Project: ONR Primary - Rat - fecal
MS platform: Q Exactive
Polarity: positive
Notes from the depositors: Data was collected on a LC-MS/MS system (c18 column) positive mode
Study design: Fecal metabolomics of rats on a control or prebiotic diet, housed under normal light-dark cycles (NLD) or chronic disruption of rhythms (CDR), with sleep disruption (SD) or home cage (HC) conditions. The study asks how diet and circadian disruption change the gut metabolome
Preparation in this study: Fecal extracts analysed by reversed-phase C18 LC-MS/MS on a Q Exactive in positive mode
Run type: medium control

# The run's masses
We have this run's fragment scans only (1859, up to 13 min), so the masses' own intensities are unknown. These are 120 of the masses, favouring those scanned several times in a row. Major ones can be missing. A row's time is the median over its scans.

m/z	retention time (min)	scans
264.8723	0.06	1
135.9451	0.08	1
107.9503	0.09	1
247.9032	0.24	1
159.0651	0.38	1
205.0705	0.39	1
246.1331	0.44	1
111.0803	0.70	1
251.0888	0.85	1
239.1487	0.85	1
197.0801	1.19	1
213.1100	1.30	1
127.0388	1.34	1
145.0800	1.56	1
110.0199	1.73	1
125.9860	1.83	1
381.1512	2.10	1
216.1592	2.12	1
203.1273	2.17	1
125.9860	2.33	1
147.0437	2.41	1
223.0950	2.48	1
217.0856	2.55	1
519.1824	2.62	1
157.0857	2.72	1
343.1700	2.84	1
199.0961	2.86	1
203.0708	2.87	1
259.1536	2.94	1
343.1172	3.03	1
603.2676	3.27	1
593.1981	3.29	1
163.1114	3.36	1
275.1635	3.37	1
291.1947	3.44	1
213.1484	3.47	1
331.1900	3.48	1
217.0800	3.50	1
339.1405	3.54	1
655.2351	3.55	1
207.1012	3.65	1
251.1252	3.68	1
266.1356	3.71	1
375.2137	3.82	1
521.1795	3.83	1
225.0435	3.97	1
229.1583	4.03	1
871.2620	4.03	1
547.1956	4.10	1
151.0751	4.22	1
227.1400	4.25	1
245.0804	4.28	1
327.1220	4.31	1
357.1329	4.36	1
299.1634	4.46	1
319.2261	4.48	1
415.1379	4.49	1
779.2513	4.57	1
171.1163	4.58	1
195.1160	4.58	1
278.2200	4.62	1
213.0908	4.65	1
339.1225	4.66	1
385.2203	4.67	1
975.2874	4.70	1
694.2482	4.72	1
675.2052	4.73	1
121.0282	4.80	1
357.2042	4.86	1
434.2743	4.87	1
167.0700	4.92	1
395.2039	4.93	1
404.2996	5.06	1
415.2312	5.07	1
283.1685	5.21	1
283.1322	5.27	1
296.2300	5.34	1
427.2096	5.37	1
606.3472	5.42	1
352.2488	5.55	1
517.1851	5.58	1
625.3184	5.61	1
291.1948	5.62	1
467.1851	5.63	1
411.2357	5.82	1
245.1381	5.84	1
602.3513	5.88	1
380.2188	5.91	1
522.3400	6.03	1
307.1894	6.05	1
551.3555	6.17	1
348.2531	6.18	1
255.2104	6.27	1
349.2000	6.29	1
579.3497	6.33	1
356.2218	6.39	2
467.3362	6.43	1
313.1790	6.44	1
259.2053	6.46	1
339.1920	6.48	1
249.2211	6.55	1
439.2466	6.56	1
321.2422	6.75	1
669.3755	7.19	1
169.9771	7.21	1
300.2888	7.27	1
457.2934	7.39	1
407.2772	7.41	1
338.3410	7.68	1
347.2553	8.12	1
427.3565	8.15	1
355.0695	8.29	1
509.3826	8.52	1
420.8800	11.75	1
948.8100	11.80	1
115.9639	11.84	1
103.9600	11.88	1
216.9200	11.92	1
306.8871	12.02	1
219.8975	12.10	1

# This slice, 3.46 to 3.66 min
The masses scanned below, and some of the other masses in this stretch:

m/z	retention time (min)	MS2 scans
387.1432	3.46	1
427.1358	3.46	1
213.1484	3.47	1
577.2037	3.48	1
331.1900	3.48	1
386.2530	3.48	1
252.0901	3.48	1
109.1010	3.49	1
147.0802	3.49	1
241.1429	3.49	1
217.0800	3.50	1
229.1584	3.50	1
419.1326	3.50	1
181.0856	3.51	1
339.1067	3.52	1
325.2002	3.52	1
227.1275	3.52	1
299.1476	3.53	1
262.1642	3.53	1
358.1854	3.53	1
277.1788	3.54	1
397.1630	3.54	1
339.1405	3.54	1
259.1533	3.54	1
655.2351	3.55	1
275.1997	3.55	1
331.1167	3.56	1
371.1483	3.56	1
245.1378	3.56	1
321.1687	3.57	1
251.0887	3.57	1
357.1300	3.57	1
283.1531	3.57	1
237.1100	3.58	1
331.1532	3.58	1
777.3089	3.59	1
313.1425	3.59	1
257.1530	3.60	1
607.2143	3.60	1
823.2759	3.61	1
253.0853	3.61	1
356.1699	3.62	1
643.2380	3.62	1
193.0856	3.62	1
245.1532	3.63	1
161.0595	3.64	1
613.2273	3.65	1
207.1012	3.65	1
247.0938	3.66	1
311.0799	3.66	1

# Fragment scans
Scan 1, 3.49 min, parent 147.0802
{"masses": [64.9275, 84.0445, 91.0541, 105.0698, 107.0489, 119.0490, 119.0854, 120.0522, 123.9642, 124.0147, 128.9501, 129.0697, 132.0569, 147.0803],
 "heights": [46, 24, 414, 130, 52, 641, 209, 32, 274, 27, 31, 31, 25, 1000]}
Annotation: Composition C10H11O+; not identified further. Confidence 1.00.
Peak assignments:
  147.0803 C10H11O+ precursor
  129.0697 C10H9+ (H2O lost)
  119.0854 C9H11+ (CO lost)
  119.0490 C8H7O+ (C2H4 lost)
  107.0489 C7H7O+ (C3H4 lost)
  105.0698 C8H9+ (C2H2O lost)
  91.0541 C7H7+ (C3H4O lost)

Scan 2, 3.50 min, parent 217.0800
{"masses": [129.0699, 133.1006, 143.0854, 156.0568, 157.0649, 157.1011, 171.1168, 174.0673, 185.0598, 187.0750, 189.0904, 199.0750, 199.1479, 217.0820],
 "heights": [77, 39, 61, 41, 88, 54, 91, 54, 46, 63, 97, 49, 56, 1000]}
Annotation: Small ions: 157.1011 C12H13+, 143.0854 C11H11+, 129.0699 C10H9+.

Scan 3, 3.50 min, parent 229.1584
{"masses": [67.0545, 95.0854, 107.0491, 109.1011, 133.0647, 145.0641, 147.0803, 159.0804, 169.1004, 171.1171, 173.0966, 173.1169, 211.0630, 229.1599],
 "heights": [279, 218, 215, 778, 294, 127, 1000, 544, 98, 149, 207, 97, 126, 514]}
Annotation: Composition C16H21O+; not identified further. Confidence 1.00.
Peak assignments:
  229.1599 C16H21O+ precursor
  173.0966 C12H13O+ (C4H8 lost)
  171.1171 C13H15+ (C3H6O lost)
  169.1004 C13H13+ (C3H8O lost)
  159.0804 C11H11O+ (C5H10 lost)
  147.0803 C10H11O+ (C6H10 lost)
  145.0641 C10H9O+ (C6H12 lost)
  133.0647 C9H9O+ (C7H12 lost)
  109.1011 C8H13+
  107.0491 C7H7O+
  95.0854 C7H11+
  67.0545 C5H7+

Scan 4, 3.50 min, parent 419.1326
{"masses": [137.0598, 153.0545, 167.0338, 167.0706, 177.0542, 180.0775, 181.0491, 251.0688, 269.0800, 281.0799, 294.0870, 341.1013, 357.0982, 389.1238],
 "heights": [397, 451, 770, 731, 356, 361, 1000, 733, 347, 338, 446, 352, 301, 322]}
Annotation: Mass differences fit CH2O to 389.1238. Small ions: 167.0706 C9H11O3+, 153.0545 C8H9O3+, 137.0598 C8H9O2+.

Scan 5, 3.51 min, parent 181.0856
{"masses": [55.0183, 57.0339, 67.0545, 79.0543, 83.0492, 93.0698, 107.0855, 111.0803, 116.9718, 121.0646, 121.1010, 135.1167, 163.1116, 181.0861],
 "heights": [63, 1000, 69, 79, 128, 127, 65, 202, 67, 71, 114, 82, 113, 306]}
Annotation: Ion C10H13O3+, likely [M+H]+ of C10H12O3; structure open. Confidence 0.78.
Chance of each structure for C10H12O3 [M+H]+:
  CCC(=O)c1ccc(O)c(OC)c1 (0.26)
  other (0.74)
Peak assignments:
  181.0861 C10H13O3+ precursor
  121.0646 C8H9O+ (C2H4O2 lost)
  111.0803 C7H11O+ (C3H2O2 lost)
  107.0855 C8H11+ (C2H2O3 lost)
  93.0698 C7H9+ (C3H4O3 lost)
  83.0492 C5H7O+ (C5H6O2 lost)
  79.0543 C6H7+
  67.0545 C5H7+
  57.0339 C3H5O+
  55.0183 C3H3O+

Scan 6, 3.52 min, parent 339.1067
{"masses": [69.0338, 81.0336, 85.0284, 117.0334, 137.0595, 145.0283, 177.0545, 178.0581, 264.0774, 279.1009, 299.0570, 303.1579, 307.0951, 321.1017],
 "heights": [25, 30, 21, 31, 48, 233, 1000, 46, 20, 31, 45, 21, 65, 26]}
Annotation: Composition C16H19O8+; not identified further. Confidence 1.00.
Peak assignments:
  177.0545 C10H9O3+
  145.0283 C9H5O2+
  137.0595 C8H9O2+

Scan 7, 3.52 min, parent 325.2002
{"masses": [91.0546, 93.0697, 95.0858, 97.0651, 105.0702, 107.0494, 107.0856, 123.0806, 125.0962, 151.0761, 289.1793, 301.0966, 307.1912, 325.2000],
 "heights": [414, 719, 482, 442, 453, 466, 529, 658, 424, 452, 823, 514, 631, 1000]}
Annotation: Composition C18H29O5+; not identified further. Confidence 1.00.
Peak assignments:
  325.2000 C18H29O5+ precursor
  307.1912 C18H27O4+ (H2O lost)
  289.1793 C18H25O3+ (2 H2O lost)
  151.0761 C9H11O2+
  125.0962 C8H13O+
  123.0806 C8H11O+
  107.0856 C8H11+
  107.0494 C7H7O+
  105.0702 C8H9+
  97.0651 C6H9O+
  95.0858 C7H11+
  93.0697 C7H9+
  91.0546 C7H7+

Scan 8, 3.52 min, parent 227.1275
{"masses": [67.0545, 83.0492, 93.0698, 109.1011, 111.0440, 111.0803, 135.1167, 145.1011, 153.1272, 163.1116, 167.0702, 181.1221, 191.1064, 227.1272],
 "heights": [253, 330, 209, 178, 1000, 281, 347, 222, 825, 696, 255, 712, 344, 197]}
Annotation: Composition C12H19O4+; not identified further. Confidence 1.00.
Peak assignments:
  227.1272 C12H19O4+ precursor
  191.1064 C12H15O2+ (2 H2O lost)
  181.1221 C11H17O2+ (CH2O2 lost)
  167.0702 C9H11O3+ (C3H8O lost)
  163.1116 C11H15O+ (CH2O2 + H2O lost)
  153.1272 C10H17O+ (C2H2O3 lost)
  145.1011 C11H13+
  135.1167 C10H15+ (C2H4O4 lost)
  111.0803 C7H11O+
  111.0440 C6H7O2+
  109.1011 C8H13+
  93.0698 C7H9+
  83.0492 C5H7O+
  67.0545 C5H7+

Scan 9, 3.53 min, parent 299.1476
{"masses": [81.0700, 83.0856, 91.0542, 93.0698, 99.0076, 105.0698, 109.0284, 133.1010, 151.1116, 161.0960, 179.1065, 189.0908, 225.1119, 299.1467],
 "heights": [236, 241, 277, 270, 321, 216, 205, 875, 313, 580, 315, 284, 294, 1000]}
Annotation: Ranked ion formulas (unconfirmed): C15H23O6+ 0.51. Top candidate: [M+H]+ of C15H22O6. If C15H23O6+: peaks explained: 225.1119 C12H17O4+, 189.0908 C12H13O2+, 179.1065 C11H15O2+, 161.0960 C11H13O+, 151.1116 C10H15O+, 133.1010 C10H13+, 109.0284 C6H5O2+, 105.0698 C8H9+, 99.0076 C4H3O3+, 93.0698 C7H9+, 91.0542 C7H7+, 83.0856 C6H11+, 81.0700 C6H9+. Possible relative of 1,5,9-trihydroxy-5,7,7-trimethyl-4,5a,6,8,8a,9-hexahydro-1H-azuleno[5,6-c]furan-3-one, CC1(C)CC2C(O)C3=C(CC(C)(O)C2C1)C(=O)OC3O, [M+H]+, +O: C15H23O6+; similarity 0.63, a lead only.

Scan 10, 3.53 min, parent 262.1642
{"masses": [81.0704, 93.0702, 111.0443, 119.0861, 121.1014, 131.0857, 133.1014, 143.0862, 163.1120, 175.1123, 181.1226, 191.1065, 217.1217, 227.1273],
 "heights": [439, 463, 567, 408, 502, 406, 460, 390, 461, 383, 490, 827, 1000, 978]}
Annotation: Best ion formula, uncertain: C12H24NO5+. Confidence 0.79.
Peak assignments:
  227.1273 C12H19O4+ (H2O + NH3 lost)
  191.1065 C12H15O2+
  181.1226 C11H17O2+
  163.1120 C11H15O+
  143.0862 C11H11+
  133.1014 C10H13+
  131.0857 C10H11+
  121.1014 C9H13+
  119.0861 C9H11+
  111.0443 C6H7O2+
  93.0702 C7H9+
  81.0704 C6H9+

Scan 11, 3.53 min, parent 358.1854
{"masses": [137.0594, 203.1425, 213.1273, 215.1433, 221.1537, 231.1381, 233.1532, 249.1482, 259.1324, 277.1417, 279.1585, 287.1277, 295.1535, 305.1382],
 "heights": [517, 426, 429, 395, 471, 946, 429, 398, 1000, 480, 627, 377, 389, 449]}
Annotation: Ion C17H28NO7+, likely [M+NH4]+ of C17H24O7; structure open. Confidence 0.98.
Peak assignments:
  305.1382 C17H21O5+ (2 H2O + NH3 lost)
  295.1535 C16H23O5+ (CH5NO2 lost)
  287.1277 C17H19O4+
  279.1585 C16H23O4+ (CH5NO3 lost)
  259.1324 C16H19O3+
  249.1482 C15H21O3+
  233.1532 C15H21O2+
  231.1381 C15H19O2+
  221.1537 C14H21O2+
  215.1433 C15H19O+
  213.1273 C15H17O+
  203.1425 C14H19O+
  137.0594 C8H9O2+

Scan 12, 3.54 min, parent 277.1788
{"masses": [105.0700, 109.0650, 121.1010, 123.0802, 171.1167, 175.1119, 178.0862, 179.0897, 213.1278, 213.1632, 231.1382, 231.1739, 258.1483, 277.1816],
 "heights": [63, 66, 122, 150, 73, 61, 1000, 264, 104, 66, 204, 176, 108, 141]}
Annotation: Best ion formula, uncertain: C17H25O3+.

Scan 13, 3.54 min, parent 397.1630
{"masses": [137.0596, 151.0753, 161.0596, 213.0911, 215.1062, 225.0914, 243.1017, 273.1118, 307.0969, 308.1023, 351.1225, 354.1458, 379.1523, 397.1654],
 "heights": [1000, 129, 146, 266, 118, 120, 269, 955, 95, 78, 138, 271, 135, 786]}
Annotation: Composition C23H25O6+; not identified further. Confidence 0.98.
Peak assignments:
  397.1654 C23H25O6+ precursor
  354.1458 C21H22O5+•
  351.1225 C21H19O5+ (C2H6O lost)
  307.0969 C19H15O4+ (C4H10O2 lost)
  273.1118 C16H17O4+
  243.1017 C15H15O3+
  225.0914 C15H13O2+
  215.1062 C14H15O2+
  213.0911 C14H13O2+
  161.0596 C10H9O2+
  151.0753 C9H11O2+
  137.0596 C8H9O2+

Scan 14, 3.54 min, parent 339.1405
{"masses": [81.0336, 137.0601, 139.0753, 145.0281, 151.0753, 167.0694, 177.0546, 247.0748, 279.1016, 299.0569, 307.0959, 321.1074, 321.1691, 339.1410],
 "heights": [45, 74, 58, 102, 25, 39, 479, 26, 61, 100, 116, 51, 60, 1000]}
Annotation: Best ion formula, uncertain: C15H24NaO7+. This spectrum alone may not be enough to confirm it. Confidence 0.57.
Peak assignments:
  339.1410 C15H24NaO7+ precursor
  177.0546 C10H9O3+
  167.0694 C9H11O3+
  151.0753 C9H11O2+
  145.0281 C9H5O2+
  139.0753 C8H11O2+
  137.0601 C8H9O2+
  81.0336 C5H5O+

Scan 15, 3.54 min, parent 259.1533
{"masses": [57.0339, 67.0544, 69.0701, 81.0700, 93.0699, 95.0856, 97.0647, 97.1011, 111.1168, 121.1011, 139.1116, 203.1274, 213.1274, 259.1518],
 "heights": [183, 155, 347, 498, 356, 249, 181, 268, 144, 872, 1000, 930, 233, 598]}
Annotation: Mass differences fit C6H10O5 to 97.1011. Ranked ion formulas (unconfirmed): C13H23O5+ 0.82. Top candidate: [M+H]+ of C13H22O5. If C13H23O5+: fragment formulas: 203.1274 C10H19O4+, 139.1116 C9H15O+, 121.1011 C9H13+, 111.1168 C8H15+, 97.1011 C7H13+, 97.0647 C6H9O+, 95.0856 C7H11+, 93.0699 C7H9+, 81.0700 C6H9+, 69.0701 C5H9+, 67.0544 C5H7+, 57.0339 C3H5O+.

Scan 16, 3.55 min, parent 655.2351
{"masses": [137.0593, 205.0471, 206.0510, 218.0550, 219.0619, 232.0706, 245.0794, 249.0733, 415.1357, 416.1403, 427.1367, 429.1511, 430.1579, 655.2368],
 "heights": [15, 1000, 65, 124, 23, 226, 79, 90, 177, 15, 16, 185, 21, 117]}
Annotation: Ion C32H40NaO13+, likely [M+Na]+ of C32H40O13; structure open. Confidence 0.98.
Chance of each structure for C32H40O13 [M+Na]+:
  COc1cc(C(O)C(CO)Oc2c(OC)cc(C(O)C(CO)Oc3c(OC)cc(C=CCO)cc3OC)cc2OC)ccc1O (in silico) (0.08)
  COc1cc(C(O)C(CO)Oc2c(OC)cc(C=CCO)cc2OC)ccc1OC(CO)C(O)c1cc(OC)c(O)c(OC)c1 (in silico) (0.03)
  other (0.89)
Peak assignments:
  655.2368 C32H40NaO13+ precursor
  429.1511 C21H26NaO8+
  415.1357 C20H24NaO8+
  249.0733 C11H14NaO5+
  232.0706 C11H13NaO4+•
  218.0550 C10H11NaO4+•
  205.0471 C9H10NaO4+

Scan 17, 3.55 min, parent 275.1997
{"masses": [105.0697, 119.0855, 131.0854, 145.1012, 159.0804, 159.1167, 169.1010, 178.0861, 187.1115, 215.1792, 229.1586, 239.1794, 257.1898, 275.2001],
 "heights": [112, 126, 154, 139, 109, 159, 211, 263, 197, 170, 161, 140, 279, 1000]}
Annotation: Composition C18H27O2+; not identified further. Confidence 1.00.
Peak assignments:
  275.2001 C18H27O2+ precursor
  257.1898 C18H25O+ (H2O lost)
  239.1794 C18H23+ (2 H2O lost)
  229.1586 C16H21O+ (C2H6O lost)
  215.1792 C16H23+ (C2H4O2 lost)
  187.1115 C13H15O+ (C5H12O lost)
  159.1167 C12H15+
  159.0804 C11H11O+
  145.1012 C11H13+
  131.0854 C10H11+
  119.0855 C9H11+
  105.0697 C8H9+

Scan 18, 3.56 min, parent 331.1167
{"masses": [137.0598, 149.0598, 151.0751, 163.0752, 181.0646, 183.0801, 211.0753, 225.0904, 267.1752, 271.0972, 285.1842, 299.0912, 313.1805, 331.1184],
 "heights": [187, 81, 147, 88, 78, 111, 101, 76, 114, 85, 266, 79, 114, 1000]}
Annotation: Best ion formula, uncertain: C18H19O6+. Confidence 0.82.
Peak assignments:
  331.1184 C18H19O6+ precursor
  299.0912 C17H15O5+ (CH4O lost)
  271.0972 C16H15O4+ (C2H4O2 lost)
  225.0904 C15H13O2+
  211.0753 C14H11O2+
  183.0801 C13H11O+
  181.0646 C13H9O+
  163.0752 C10H11O2+
  151.0751 C9H11O2+
  149.0598 C9H9O2+
  137.0598 C8H9O2+

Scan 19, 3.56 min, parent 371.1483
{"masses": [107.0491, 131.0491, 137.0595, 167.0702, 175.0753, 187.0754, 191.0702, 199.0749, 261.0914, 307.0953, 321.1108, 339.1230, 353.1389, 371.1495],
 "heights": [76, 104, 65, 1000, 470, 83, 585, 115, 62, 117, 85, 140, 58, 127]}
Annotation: Best ion formula, uncertain: C21H23O6+. Confidence 0.81.
Peak assignments:
  371.1495 C21H23O6+ precursor
  353.1389 C21H21O5+ (H2O lost)
  339.1230 C20H19O5+ (CH4O lost)
  307.0953 C19H15O4+
  261.0914 C18H13O2+
  199.0749 C13H11O2+
  191.0702 C11H11O3+
  187.0754 C12H11O2+
  175.0753 C11H11O2+
  167.0702 C9H11O3+
  137.0595 C8H9O2+
  131.0491 C9H7O+
  107.0491 C7H7O+

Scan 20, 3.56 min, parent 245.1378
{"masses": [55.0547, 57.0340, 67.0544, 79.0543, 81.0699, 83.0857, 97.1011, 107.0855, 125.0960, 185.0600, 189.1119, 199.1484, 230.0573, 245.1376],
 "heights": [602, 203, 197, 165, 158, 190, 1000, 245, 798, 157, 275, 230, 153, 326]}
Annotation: Composition C12H21O5+; not identified further. Confidence 1.00.
Peak assignments:
  245.1376 C12H21O5+ precursor
  189.1119 C9H17O4+ (C3H4O lost)
  125.0960 C8H13O+
  107.0855 C8H11+
  97.1011 C7H13+
  83.0857 C6H11+
  81.0699 C6H9+
  79.0543 C6H7+
  67.0544 C5H7+
  57.0340 C3H5O+
  55.0547 C4H7+

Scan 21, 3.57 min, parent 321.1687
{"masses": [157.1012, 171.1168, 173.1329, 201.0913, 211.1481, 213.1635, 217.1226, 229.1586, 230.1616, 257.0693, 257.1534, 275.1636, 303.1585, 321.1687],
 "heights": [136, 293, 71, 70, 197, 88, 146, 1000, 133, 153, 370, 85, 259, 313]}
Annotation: Ion C18H25O5+, likely [M+H]+ of C18H24O5; structure open. Confidence 0.95.
Peak assignments:
  321.1687 C18H25O5+ precursor
  303.1585 C18H23O4+ (H2O lost)
  275.1636 C17H23O3+ (CH2O2 lost)
  257.1534 C17H21O2+ (CH2O2 + H2O lost)
  229.1586 C16H21O+ (C2H4O4 lost)
  217.1226 C14H17O2+
  213.1635 C16H21+
  211.1481 C16H19+
  201.0913 C13H13O2+
  173.1329 C13H17+
  171.1168 C13H15+
  157.1012 C12H13+

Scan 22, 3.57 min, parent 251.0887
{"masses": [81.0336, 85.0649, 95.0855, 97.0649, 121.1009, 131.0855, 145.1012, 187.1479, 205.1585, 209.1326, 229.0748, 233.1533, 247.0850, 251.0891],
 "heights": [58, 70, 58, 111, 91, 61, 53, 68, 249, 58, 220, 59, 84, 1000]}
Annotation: Composition C11H16NaO5+; not identified further. Another ion of the same compound would help confirm this.

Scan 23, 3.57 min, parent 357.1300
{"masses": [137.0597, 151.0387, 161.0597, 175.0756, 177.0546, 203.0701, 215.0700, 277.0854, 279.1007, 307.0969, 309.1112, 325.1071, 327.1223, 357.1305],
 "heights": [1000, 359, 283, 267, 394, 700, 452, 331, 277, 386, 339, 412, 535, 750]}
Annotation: Small ions: 137.0597 C8H9O2+.

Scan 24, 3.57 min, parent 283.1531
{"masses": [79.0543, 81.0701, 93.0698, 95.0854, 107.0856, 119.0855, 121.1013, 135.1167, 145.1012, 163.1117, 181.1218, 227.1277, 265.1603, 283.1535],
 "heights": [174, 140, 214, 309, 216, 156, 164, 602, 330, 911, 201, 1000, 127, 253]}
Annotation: Ion C15H23O5+, likely [M+H]+ of C15H22O5; structure open. Confidence 0.80.
Peak assignments:
  283.1535 C15H23O5+ precursor
  227.1277 C12H19O4+ (C3H4O lost)
  181.1218 C11H17O2+
  163.1117 C11H15O+
  145.1012 C11H13+
  135.1167 C10H15+
  121.1013 C9H13+
  119.0855 C9H11+
  107.0856 C8H11+
  95.0854 C7H11+
  93.0698 C7H9+
  81.0701 C6H9+
  79.0543 C6H7+

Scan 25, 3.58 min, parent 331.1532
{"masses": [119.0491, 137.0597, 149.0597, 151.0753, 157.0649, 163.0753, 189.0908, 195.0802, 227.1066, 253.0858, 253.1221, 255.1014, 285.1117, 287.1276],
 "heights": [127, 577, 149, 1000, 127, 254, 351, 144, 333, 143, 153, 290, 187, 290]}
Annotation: Composition C19H23O5+; not identified further. Confidence 1.00.
Peak assignments:
  287.1276 C17H19O4+ (C2H4O lost)
  285.1117 C17H17O4+ (C2H6O lost)
  255.1014 C16H15O3+ (C3H8O2 lost)
  253.1221 C17H17O2+ (C2H6O3 lost)
  253.0858 C16H13O3+
  227.1066 C15H15O2+
  195.0802 C14H11O+
  189.0908 C12H13O2+
  163.0753 C10H11O2+
  157.0649 C11H9O+
  151.0753 C9H11O2+
  149.0597 C9H9O2+
  137.0597 C8H9O2+
  119.0491 C8H7O+

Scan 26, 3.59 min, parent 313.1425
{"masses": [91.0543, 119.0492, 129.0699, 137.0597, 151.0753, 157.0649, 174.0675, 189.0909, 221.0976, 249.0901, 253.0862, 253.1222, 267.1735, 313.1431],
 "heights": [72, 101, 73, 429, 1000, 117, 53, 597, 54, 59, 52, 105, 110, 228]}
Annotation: Composition C19H21O4+; not identified further. Confidence 1.00.
Peak assignments:
  313.1431 C19H21O4+ precursor
  253.1222 C17H17O2+ (C2H4O2 lost)
  253.0862 C16H13O3+ (C3H8O lost)
  249.0901 C17H13O2+
  189.0909 C12H13O2+
  157.0649 C11H9O+
  151.0753 C9H11O2+
  137.0597 C8H9O2+
  129.0699 C10H9+
  119.0492 C8H7O+
  91.0543 C7H7+

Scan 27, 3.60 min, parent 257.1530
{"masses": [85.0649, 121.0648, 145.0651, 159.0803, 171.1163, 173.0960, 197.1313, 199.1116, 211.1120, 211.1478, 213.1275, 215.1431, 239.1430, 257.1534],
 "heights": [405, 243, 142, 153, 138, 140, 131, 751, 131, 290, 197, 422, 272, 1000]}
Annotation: Composition C17H21O2+; not identified further. Confidence 1.00.
Peak assignments:
  257.1534 C17H21O2+ precursor
  239.1430 C17H19O+ (H2O lost)
  215.1431 C15H19O+ (C2H2O lost)
  213.1275 C15H17O+ (C2H4O lost)
  211.1478 C16H19+ (CH2O2 lost)
  211.1120 C15H15O+ (C2H6O lost)
  199.1116 C14H15O+ (C3H6O lost)
  173.0960 C12H13O+ (C5H8O lost)
  171.1163 C13H15+ (C4H6O2 lost)
  159.0803 C11H11O+ (C6H10O lost)
  145.0651 C10H9O+
  121.0648 C8H9O+
  85.0649 C5H9O+

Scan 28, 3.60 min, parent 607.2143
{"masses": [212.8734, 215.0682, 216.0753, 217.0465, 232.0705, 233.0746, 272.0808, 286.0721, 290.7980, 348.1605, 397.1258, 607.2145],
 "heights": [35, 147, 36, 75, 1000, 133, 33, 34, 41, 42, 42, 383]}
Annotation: Ion C31H36NaO11+, likely [M+Na]+ of C31H36O11; structure open. This scan alone may not settle the call. Confidence 0.70.
Chance of each structure for C31H36O11 [M+Na]+:
  buddlenol B, COc1cc(C(O)C(CO)Oc2c(OC)cc(C3Oc4c(OC)cc(C=CCO)cc4C3CO)cc2OC)ccc1O (0.30)
  other (0.70)
Peak assignments:
  607.2145 C31H36NaO11+ precursor
  397.1258 C20H22NaO7+
  232.0705 C11H13NaO4+•
  217.0465 C10H10NaO4+
  215.0682 C11H12NaO3+

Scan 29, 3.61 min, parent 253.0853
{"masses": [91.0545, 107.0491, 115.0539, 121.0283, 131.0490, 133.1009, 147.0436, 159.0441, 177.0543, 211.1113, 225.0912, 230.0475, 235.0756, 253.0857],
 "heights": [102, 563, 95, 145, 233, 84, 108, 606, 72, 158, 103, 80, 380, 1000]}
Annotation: Composition C16H13O3+; not identified further. Confidence 1.00.
Peak assignments:
  253.0857 C16H13O3+ precursor
  235.0756 C16H11O2+ (H2O lost)
  225.0912 C15H13O2+ (CO lost)
  177.0543 C10H9O3+ (C6H4 lost)
  159.0441 C10H7O2+ (C6H6O lost)
  147.0436 C9H7O2+
  131.0490 C9H7O+
  121.0283 C7H5O2+
  115.0539 C9H7+
  107.0491 C7H7O+
  91.0545 C7H7+

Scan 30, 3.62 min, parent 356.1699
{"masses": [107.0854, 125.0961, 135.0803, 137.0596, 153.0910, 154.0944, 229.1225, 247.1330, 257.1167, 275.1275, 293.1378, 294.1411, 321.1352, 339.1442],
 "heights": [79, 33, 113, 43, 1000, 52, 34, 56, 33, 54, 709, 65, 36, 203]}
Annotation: Ion C17H26NO7+, likely [M+NH4]+ of C17H22O7; structure open. Confidence 0.98.
Peak assignments:
  339.1442 C17H23O7+ (NH3 lost)
  293.1378 C16H21O5+ (CH5NO2 lost)
  275.1275 C16H19O4+
  247.1330 C15H19O3+
  153.0910 C9H13O2+
  137.0596 C8H9O2+
  135.0803 C9H11O+
  107.0854 C8H11+

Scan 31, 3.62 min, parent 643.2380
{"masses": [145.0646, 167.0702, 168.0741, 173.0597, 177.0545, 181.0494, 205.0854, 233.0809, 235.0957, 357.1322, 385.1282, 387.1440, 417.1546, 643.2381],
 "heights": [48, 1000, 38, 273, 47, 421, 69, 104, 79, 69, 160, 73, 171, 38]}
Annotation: Composition C33H39O13+; not identified further. Confidence 1.00. Class: Furanoid lignans.
Peak assignments:
  643.2381 C33H39O13+ precursor
  417.1546 C22H25O8+
  387.1440 C21H23O7+
  385.1282 C21H21O7+
  357.1322 C20H21O6+
  235.0957 C13H15O4+
  233.0809 C13H13O4+
  205.0854 C12H13O3+
  181.0494 C9H9O4+
  177.0545 C10H9O3+
  173.0597 C11H9O2+
  167.0702 C9H11O3+
  145.0646 C10H9O+

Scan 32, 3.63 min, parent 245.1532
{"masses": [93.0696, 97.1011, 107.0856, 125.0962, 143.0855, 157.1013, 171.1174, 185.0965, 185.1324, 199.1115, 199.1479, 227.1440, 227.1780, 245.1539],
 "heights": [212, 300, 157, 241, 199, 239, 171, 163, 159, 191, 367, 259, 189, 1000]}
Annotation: Composition C16H21O2+; not identified further. Confidence 0.99.
Peak assignments:
  245.1539 C16H21O2+ precursor
  227.1440 C16H19O+ (H2O lost)
  199.1479 C15H19+ (CH2O2 lost)
  199.1115 C14H15O+ (C2H6O lost)
  185.1324 C14H17+ (C2H4O2 lost)
  185.0965 C13H13O+ (C3H8O lost)
  171.1174 C13H15+ (C3H6O2 lost)
  157.1013 C12H13+ (C4H8O2 lost)
  143.0855 C11H11+
  125.0962 C8H13O+
  107.0856 C8H11+
  97.1011 C7H13+
  93.0696 C7H9+

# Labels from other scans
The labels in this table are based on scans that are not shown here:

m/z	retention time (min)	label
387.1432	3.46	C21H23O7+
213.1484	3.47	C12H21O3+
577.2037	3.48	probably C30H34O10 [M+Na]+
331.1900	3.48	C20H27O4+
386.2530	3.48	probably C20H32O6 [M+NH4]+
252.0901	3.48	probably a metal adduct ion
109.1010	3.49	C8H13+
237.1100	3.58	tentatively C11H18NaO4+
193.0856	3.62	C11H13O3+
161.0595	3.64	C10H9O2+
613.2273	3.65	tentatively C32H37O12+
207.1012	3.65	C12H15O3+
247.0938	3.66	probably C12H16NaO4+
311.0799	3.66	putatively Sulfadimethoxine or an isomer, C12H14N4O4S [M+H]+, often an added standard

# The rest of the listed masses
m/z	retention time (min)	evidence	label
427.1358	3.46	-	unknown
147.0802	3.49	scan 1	C10H11O+
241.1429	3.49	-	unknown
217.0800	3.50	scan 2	unknown
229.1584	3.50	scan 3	C16H21O+
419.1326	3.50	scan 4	unknown
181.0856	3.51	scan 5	probably C10H12O3 [M+H]+
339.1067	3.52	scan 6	C16H19O8+
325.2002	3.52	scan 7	C18H29O5+
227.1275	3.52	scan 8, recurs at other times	C12H19O4+ (perhaps background, or a peak's tail)
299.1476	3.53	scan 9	unknown
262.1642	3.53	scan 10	tentatively C12H24NO5+
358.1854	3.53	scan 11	probably C17H24O7 [M+NH4]+
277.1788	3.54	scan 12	tentatively C17H25O3+
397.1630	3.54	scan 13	C23H25O6+
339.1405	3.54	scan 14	tentatively C15H24NaO7+
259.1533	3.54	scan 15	unknown
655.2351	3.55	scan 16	probably C32H40O13 [M+Na]+
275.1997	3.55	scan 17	C18H27O2+
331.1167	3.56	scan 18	tentatively C18H19O6+
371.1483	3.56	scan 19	tentatively C21H23O6+
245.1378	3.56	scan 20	C12H21O5+
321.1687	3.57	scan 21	probably C18H24O5 [M+H]+
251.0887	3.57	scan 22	probably C11H16NaO5+
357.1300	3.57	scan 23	unknown
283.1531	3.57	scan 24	probably C15H22O5 [M+H]+
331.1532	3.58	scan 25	C19H23O5+
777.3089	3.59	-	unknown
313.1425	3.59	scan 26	C19H21O4+
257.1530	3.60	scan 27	C17H21O2+
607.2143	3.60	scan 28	probably C31H36O11 [M+Na]+
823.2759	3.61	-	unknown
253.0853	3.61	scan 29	C16H13O3+
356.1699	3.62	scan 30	probably C17H22O7 [M+NH4]+
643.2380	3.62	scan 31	C33H39O13+
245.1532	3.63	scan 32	C16H21O2+